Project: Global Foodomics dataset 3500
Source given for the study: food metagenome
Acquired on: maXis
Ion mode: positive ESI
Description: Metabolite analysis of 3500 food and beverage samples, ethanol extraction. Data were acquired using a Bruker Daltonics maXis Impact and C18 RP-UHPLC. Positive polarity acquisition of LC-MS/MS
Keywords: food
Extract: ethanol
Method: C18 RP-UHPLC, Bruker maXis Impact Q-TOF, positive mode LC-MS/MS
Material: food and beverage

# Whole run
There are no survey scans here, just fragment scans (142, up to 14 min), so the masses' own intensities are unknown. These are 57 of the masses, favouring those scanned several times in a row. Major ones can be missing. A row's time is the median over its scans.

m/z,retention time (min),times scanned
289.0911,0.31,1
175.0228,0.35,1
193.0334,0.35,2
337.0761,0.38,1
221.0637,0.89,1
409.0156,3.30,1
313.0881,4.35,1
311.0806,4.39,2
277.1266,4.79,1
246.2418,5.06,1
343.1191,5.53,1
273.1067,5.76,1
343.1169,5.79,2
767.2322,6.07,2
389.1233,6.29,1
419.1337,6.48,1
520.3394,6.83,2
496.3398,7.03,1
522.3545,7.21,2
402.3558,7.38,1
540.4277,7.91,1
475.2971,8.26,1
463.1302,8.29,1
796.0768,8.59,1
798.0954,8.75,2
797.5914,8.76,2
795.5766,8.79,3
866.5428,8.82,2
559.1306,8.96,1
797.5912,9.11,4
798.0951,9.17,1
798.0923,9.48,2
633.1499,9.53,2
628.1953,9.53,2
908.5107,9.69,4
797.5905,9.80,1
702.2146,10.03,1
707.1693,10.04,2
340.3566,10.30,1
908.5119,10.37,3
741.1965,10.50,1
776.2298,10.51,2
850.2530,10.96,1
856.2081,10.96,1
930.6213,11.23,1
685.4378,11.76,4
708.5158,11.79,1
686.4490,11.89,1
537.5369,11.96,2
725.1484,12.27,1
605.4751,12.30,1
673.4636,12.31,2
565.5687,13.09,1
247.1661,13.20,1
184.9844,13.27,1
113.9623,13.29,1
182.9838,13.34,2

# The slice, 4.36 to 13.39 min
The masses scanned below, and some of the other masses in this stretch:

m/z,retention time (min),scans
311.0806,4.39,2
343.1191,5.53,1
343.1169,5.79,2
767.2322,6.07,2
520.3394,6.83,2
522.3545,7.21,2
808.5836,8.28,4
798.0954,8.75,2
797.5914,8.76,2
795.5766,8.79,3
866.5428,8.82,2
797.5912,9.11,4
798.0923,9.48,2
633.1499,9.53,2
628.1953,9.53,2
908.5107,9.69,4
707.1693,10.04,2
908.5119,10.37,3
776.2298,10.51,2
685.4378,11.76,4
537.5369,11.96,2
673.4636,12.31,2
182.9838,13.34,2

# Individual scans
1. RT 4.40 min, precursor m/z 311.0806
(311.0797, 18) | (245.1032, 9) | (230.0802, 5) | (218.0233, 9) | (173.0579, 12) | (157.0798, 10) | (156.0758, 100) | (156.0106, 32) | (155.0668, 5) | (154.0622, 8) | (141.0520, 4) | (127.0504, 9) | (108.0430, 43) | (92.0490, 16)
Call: [M+H]+ of C12H14N4O4S, probably Sulfadimethoxine, COc1cc(NS(=O)(=O)c2ccc(N)cc2)nc(OC)n1. Confidence 0.79.
Possible structures for C12H14N4O4S [M+H]+ (probability):
  Sulfadimethoxine, COc1cc(NS(=O)(=O)c2ccc(N)cc2)nc(OC)n1, p=79%
  sulphamoprine, COc1cc(OC)nc(NS(=O)(=O)c2ccc(N)cc2)n1, p=9%
  Sulfadoxine, COc1ncnc(NS(=O)(=O)c2ccc(N)cc2)c1OC, p=5%
  not listed, p=7%
Peak formulas, by exact mass:
  92.0490 C6H6N+
  108.0430 C6H6NO+
  156.0106 C6H6NO2S+
  156.0758 C6H10N3O2+
  311.0797 C12H15N4O4S+ precursor

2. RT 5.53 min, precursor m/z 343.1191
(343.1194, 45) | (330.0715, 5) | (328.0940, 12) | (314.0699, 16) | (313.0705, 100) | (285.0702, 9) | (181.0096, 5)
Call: Ion formula probably C19H19O6+. A better scan would help confirm this.

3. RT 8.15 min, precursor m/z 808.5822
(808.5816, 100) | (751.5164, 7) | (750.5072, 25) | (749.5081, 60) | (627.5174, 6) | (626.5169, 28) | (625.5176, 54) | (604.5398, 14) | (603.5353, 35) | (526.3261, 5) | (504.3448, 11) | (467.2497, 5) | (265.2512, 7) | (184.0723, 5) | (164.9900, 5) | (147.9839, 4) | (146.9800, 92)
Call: Likely formula C44H84NO8P ([M+Na]+, ion C44H84NNaO8P+). Confidence 0.71. Class: Glycerophospholipids.
Peak formulas, by exact mass:
  146.9800 C2H5NaO4P+
  265.2512 C18H33O+
  467.2497 C23H41NaO6P+
  526.3261 C28H49NO6P+
  625.5176 C41H69O4+
  626.5169 C35H74NNaO4P+
  750.5072 C41H76NaO8P+•
  751.5164 C41H77NaO8P+
  808.5816 C44H84NNaO8P+ precursor

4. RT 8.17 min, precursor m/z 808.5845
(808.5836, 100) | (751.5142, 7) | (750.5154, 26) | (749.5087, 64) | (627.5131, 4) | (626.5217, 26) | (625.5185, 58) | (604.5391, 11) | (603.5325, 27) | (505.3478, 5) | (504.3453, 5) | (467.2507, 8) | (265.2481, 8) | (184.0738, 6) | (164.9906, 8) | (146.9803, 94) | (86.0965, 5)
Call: Neutral losses: C3H9N to 749.5087. Fragments with one fitting formula: 86.0965 C5H12N+.

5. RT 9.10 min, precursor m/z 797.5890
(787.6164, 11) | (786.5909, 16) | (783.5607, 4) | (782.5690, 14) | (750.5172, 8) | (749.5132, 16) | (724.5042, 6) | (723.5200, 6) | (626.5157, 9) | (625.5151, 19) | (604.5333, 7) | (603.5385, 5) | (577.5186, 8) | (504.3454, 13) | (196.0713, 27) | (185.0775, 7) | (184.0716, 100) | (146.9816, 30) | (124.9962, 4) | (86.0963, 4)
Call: Ion formula probably C45H83NO8P+.

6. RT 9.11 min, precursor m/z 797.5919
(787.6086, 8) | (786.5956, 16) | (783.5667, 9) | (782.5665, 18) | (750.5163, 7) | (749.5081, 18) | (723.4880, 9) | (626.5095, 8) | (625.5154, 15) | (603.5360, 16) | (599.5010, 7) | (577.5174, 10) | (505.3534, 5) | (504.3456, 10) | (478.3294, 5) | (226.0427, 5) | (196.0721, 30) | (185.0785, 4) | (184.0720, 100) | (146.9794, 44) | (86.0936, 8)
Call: Ion formula probably C45H83NO8P+.

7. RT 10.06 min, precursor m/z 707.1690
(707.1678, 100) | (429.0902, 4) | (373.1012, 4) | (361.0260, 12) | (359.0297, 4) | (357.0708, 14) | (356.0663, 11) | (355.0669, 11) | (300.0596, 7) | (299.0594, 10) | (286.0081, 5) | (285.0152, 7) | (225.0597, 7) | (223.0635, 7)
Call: Likely siloxane background ion. A better scan would help confirm this. Confidence 0.93.

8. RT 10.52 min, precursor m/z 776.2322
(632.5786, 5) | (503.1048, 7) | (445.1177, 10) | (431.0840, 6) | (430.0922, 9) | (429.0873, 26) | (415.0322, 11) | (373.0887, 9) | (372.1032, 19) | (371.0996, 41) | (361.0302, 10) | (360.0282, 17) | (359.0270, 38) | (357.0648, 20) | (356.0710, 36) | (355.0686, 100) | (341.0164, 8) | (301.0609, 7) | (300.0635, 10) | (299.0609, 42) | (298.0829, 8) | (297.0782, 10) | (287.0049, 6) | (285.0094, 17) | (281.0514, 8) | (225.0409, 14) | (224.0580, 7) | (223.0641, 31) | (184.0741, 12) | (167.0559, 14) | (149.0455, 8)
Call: Likely siloxane background ion. Confidence 0.95.

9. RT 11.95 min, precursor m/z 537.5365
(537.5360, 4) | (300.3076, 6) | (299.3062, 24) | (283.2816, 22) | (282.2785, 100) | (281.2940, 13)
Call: [M+H]+ of C34H68N2O2; a weak lead is N-[2-(hexadecanoylamino)ethyl]hexadecanamide, CCCCCCCCCCCCCCCC(=O)NCCNC(=O)CCCCCCCCCCCCCCC or something close to it. A better scan would help confirm this. Confidence 0.64.
Peak formulas, by exact mass:
  281.2940 C18H37N2+
  282.2785 C18H36NO+
  537.5360 C34H69N2O2+ precursor

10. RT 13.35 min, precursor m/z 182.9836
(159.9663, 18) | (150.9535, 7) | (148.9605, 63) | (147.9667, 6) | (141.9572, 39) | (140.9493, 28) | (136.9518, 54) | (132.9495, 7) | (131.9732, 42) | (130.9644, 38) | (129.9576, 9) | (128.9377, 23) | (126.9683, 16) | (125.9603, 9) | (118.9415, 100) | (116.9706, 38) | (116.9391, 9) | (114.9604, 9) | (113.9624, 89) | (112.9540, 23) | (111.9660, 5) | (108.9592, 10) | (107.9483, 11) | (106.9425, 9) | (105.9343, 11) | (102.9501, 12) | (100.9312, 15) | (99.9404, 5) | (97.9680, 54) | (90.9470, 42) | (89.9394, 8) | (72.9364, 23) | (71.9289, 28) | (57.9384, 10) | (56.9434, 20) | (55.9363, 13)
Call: Likely inorganic or metal-containing ion. Confidence 0.80.

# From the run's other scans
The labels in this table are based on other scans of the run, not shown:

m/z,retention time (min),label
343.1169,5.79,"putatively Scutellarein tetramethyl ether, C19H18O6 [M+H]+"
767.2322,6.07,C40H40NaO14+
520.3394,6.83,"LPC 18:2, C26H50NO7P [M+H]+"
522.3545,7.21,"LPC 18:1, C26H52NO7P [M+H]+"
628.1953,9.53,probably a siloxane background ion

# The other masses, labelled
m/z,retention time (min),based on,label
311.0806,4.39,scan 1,"likely Sulfadimethoxine, C12H14N4O4S [M+H]+, often an added standard"
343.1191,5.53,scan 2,tentatively C19H19O6+
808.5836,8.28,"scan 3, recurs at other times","probably C44H84NO8P [M+Na]+ (perhaps background, or a peak's tail)"
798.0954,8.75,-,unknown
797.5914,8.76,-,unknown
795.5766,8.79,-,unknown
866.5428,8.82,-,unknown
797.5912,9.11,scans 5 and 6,perhaps an isotope peak of C45H83NO8P+
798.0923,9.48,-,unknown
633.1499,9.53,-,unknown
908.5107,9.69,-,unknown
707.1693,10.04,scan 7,probably a siloxane background ion
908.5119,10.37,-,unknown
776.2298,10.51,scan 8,probably a siloxane background ion
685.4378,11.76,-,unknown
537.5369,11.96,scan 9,"tentatively N-[2-(hexadecanoylamino)ethyl]hexadecanamide or an isomer, C34H68N2O2 [M+H]+, usually a lab contaminant"
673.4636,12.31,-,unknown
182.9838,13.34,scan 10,probably an inorganic or metal-containing ion